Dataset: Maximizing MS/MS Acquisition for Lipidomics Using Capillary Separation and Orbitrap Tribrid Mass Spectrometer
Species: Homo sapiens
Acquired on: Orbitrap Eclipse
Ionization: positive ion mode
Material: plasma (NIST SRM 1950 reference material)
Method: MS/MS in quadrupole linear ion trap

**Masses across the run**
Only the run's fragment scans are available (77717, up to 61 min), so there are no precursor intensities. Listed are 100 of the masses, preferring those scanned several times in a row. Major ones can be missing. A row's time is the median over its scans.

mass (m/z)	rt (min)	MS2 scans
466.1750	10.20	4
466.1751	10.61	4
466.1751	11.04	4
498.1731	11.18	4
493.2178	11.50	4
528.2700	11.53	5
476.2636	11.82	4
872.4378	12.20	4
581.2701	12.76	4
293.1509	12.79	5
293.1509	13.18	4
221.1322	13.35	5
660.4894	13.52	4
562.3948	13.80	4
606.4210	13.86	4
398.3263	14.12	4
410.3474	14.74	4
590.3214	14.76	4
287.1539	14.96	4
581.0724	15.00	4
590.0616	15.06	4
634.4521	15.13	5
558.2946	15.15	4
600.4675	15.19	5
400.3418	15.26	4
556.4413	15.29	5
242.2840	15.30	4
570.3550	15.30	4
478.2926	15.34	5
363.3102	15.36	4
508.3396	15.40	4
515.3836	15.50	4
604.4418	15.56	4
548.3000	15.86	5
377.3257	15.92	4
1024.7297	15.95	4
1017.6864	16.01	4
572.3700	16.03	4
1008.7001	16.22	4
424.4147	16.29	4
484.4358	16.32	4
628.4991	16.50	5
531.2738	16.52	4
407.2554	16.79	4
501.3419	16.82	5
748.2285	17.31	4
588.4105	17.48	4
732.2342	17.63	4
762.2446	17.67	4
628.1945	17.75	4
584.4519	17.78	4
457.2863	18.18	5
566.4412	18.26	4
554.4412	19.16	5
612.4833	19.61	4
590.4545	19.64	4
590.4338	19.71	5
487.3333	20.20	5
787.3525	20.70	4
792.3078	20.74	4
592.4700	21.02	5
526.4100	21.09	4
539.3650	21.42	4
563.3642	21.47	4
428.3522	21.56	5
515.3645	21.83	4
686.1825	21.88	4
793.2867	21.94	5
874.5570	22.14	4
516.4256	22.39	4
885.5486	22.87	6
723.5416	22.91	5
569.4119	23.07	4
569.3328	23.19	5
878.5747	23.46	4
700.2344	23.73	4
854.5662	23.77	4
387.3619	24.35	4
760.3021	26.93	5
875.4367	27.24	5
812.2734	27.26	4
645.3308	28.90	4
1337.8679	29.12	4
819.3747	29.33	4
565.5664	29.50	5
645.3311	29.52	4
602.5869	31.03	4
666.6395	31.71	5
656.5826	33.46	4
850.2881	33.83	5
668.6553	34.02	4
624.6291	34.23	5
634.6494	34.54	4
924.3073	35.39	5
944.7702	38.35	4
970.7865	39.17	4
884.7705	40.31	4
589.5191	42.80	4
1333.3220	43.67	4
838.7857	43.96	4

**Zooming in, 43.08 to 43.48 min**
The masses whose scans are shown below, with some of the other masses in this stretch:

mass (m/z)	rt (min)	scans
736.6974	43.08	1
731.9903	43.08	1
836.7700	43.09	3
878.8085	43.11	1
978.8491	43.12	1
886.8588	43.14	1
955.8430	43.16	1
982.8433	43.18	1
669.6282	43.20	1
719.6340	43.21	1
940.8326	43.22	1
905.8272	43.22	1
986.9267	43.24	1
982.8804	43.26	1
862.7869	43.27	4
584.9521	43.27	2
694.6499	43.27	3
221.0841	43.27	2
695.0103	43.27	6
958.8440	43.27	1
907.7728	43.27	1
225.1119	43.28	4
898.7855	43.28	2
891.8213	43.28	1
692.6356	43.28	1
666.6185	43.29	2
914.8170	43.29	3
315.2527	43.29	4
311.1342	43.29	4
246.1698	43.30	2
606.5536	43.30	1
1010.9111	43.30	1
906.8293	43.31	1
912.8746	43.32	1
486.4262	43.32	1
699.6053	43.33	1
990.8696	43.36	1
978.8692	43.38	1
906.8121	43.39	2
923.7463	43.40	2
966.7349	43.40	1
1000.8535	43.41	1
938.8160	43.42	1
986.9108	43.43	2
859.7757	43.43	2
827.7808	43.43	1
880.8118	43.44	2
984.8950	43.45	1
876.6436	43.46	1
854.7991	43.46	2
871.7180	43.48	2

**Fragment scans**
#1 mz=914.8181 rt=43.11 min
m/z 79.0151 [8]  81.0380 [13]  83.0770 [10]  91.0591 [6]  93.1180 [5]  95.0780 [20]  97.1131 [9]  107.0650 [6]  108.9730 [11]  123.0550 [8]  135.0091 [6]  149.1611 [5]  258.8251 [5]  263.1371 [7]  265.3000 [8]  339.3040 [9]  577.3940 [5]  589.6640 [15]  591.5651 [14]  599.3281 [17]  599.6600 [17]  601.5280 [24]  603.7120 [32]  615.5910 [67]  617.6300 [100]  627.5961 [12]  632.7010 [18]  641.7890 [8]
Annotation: Ion formula probably C58H108NO6+.

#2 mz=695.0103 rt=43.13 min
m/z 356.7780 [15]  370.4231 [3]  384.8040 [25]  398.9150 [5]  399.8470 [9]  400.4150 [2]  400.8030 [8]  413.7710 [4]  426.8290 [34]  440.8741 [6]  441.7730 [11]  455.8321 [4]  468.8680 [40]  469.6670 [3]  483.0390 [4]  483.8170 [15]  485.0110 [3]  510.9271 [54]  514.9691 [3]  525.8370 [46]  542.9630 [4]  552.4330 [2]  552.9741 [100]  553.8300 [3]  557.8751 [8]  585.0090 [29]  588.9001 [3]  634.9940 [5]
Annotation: Reads as inorganic or metal-containing ion.

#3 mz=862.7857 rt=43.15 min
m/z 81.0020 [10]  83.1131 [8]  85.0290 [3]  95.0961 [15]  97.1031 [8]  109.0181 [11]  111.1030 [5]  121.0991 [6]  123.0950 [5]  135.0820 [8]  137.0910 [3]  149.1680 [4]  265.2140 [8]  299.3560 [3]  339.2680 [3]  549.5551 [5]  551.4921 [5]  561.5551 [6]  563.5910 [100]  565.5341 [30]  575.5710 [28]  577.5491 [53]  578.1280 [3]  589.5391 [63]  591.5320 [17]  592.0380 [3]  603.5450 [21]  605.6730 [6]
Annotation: Ion formula probably C54H104NO6+. Some main peaks are unassigned, so the spectrum may be mixed.

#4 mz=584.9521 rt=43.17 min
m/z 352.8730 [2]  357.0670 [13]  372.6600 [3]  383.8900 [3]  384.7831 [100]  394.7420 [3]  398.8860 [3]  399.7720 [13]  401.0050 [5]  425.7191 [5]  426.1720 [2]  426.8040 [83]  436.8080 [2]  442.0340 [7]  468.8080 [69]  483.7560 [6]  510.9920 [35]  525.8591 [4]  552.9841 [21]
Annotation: Reads as inorganic or metal-containing ion.

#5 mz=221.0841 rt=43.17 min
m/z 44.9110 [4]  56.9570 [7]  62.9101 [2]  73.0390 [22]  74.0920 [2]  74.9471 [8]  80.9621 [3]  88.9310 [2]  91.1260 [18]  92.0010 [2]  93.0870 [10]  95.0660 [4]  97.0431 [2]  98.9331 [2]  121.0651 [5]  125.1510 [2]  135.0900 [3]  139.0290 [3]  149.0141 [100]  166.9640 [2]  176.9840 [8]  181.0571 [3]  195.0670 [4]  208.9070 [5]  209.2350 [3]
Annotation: No confident match or formula.

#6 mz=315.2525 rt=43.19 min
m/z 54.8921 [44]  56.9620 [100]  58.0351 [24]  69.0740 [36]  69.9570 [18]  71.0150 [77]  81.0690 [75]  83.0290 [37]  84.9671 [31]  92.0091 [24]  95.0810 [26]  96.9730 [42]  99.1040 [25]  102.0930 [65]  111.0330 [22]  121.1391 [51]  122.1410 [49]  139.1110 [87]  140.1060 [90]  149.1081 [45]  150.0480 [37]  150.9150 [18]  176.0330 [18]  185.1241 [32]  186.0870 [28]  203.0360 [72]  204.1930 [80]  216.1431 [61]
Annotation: No confident match or formula.

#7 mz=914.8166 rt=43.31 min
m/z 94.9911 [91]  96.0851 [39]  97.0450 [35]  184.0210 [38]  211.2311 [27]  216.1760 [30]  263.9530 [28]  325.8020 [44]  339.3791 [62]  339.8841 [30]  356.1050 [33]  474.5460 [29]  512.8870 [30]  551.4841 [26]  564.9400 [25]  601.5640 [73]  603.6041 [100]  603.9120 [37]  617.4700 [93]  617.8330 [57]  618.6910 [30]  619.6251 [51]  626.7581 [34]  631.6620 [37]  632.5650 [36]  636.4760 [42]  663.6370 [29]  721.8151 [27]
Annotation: Composition C58H108NO6+; not identified further. Some main peaks are unassigned, so the spectrum may be mixed.

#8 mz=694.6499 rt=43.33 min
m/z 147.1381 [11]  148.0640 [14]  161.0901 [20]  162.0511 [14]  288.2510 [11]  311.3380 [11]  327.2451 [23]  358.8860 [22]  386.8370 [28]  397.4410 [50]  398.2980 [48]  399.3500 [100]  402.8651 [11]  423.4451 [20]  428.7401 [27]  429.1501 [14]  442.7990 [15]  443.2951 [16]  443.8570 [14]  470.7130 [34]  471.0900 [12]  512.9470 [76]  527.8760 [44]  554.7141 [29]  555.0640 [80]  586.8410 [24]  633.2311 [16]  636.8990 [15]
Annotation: Ion formula probably C47H84NO2+. Some main peaks are unassigned, so the spectrum may be mixed.

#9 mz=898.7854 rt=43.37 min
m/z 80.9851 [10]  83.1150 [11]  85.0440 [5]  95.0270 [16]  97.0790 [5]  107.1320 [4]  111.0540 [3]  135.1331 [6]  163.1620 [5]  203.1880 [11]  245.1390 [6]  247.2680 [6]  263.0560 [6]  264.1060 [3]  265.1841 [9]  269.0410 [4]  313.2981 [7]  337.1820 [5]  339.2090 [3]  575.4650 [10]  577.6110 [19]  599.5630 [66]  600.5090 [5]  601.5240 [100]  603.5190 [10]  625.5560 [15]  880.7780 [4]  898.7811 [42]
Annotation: Composition C57H104NO6+; not identified further. Likely class: Glycerolipids.
Assigned peaks: 898.7811 C57H104NO6+ precursor; 625.5560 C42H73O3+; 599.5630 C40H73NO2+•; 575.4650 C36H63O5+

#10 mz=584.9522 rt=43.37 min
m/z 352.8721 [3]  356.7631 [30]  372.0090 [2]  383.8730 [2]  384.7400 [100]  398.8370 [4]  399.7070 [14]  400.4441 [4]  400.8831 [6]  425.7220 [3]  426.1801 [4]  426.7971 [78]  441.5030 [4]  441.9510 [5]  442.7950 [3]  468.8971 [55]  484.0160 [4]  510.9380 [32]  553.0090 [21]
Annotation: Reads as inorganic or metal-containing ion.

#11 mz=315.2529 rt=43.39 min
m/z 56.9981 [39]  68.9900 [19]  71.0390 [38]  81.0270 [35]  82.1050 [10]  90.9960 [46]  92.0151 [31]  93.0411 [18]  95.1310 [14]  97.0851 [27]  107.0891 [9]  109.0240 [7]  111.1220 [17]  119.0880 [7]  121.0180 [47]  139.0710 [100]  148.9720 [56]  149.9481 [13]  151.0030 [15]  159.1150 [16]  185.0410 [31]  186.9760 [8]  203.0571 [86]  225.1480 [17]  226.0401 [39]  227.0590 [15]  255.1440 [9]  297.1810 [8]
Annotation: Ion formula probably C18H35O4+. Some main peaks are unassigned, so the spectrum may be mixed.

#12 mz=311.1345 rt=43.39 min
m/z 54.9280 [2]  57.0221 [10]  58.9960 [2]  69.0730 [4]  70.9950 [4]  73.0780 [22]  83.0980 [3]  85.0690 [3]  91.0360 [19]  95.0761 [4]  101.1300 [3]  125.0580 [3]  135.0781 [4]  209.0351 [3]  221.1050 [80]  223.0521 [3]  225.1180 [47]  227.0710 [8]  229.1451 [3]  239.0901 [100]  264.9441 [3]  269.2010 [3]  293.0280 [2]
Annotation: Reads as siloxane background ion. This scan alone may not settle the call.

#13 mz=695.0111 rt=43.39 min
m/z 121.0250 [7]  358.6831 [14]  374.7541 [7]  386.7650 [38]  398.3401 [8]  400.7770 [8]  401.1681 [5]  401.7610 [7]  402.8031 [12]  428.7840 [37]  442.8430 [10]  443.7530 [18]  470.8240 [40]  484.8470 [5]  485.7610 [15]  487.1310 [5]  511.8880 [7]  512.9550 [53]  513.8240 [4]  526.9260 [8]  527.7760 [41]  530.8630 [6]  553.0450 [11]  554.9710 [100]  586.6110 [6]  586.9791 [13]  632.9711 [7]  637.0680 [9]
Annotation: Reads as inorganic or metal-containing ion.

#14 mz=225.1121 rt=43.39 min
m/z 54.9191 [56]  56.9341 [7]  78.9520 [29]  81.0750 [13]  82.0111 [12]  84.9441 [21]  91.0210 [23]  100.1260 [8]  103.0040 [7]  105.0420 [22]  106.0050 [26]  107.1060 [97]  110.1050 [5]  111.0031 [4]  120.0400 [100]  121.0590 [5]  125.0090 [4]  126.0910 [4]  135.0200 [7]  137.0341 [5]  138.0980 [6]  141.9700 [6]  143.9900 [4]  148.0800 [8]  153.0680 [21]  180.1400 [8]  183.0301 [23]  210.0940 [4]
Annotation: Composition C12H17O4+; not identified further. This scan alone may not settle the call. Some main peaks are unassigned, so the spectrum may be mixed.

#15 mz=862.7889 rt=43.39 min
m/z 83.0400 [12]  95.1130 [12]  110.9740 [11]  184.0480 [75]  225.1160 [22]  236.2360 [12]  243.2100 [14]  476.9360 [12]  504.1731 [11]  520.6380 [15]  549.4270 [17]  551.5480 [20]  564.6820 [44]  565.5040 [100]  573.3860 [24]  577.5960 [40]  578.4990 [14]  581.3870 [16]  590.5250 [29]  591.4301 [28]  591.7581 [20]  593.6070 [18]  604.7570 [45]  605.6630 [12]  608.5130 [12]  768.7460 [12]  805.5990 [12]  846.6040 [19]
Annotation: Ion formula probably C54H104NO6+. This scan alone may not settle the call.

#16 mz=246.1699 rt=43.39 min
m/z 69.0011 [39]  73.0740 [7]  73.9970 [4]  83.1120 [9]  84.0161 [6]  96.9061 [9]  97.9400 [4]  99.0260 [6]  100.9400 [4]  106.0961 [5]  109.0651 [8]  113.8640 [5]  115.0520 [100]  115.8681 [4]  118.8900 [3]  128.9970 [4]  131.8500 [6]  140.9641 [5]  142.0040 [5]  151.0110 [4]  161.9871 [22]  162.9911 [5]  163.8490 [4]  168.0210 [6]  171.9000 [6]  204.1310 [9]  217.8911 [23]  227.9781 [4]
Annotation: Ion formula probably C12H24NO4+. Some main peaks are unassigned, so the spectrum may be mixed.

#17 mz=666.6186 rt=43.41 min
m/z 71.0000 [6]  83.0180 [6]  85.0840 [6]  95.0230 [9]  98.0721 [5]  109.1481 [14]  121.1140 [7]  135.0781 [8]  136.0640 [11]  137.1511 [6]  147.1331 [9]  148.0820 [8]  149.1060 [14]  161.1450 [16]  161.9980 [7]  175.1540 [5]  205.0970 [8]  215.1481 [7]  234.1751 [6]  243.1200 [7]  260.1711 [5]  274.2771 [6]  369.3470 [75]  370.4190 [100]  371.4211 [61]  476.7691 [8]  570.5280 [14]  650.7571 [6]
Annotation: Ion formula probably C45H80NO2+.

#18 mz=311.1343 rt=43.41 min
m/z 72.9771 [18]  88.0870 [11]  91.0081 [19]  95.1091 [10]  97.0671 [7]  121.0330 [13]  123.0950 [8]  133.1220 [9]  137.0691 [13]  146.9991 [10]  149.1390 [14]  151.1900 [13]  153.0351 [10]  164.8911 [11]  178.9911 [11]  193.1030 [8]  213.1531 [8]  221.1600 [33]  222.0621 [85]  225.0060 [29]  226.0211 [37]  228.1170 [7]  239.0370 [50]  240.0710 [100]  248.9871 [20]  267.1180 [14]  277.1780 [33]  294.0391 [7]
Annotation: Reads as siloxane background ion. This scan alone may not settle the call.

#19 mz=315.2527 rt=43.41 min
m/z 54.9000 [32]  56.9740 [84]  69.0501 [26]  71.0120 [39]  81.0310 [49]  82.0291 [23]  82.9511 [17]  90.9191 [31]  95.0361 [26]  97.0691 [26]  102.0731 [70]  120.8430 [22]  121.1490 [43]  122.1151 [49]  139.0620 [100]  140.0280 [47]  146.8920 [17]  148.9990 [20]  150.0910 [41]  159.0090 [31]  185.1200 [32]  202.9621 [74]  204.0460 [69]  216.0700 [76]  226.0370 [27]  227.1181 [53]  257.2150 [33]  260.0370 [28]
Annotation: Ion formula probably C18H35O4+. Some main peaks are unassigned, so the spectrum may be mixed.

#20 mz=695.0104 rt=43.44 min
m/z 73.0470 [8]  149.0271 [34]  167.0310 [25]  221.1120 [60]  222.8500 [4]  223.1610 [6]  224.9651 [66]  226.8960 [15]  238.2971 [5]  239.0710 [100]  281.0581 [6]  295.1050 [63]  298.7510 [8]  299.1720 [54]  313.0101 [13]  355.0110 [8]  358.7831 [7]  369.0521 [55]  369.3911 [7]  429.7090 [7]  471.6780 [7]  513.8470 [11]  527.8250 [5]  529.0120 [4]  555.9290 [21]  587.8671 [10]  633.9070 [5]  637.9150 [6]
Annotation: Reads as inorganic or metal-containing ion. This scan alone may not settle the call.

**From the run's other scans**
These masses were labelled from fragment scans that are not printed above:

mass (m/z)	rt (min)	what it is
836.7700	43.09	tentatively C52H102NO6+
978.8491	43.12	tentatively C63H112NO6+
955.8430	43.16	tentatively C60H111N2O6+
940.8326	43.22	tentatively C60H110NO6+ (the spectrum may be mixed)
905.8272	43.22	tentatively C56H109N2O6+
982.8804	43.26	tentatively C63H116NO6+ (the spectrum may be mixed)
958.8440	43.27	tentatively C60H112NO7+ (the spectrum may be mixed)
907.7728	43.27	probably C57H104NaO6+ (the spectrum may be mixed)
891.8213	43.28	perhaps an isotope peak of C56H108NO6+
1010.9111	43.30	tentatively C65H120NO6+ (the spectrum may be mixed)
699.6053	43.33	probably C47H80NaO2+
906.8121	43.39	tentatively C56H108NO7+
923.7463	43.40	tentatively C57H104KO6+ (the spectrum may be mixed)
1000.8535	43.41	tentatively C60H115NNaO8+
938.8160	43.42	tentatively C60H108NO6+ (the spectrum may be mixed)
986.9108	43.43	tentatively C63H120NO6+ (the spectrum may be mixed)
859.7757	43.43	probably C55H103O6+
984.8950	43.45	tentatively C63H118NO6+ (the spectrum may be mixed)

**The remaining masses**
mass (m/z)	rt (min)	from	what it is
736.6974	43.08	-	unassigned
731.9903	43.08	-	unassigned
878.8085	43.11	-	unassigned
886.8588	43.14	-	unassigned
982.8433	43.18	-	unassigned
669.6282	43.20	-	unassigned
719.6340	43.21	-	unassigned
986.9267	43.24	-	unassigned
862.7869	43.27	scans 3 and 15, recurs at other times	tentatively C54H104NO6+ (the spectrum may be mixed) (perhaps background, or a peak's tail)
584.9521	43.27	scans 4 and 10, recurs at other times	probably an inorganic or metal-containing ion (perhaps background, or a peak's tail)
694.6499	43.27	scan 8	tentatively C47H84NO2+ (the spectrum may be mixed)
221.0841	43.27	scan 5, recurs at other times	unassigned (perhaps background, or a peak's tail)
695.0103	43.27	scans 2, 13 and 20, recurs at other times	probably an inorganic or metal-containing ion (perhaps background, or a peak's tail)
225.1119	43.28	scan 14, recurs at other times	probably C12H17O4+ (the spectrum may be mixed) (perhaps background, or a peak's tail)
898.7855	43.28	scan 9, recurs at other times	C57H104NO6+ (perhaps background, or a peak's tail)
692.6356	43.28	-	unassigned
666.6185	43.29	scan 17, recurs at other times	tentatively C45H80NO2+ (perhaps background, or a peak's tail)
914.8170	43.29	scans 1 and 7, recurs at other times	tentatively C58H108NO6+ (perhaps background, or a peak's tail)
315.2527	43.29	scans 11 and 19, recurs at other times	tentatively C18H35O4+ (the spectrum may be mixed) (perhaps background, or a peak's tail)
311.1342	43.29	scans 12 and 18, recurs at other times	probably a siloxane background ion (perhaps background, or a peak's tail)
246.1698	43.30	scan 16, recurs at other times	tentatively C12H24NO4+ (the spectrum may be mixed) (perhaps background, or a peak's tail)
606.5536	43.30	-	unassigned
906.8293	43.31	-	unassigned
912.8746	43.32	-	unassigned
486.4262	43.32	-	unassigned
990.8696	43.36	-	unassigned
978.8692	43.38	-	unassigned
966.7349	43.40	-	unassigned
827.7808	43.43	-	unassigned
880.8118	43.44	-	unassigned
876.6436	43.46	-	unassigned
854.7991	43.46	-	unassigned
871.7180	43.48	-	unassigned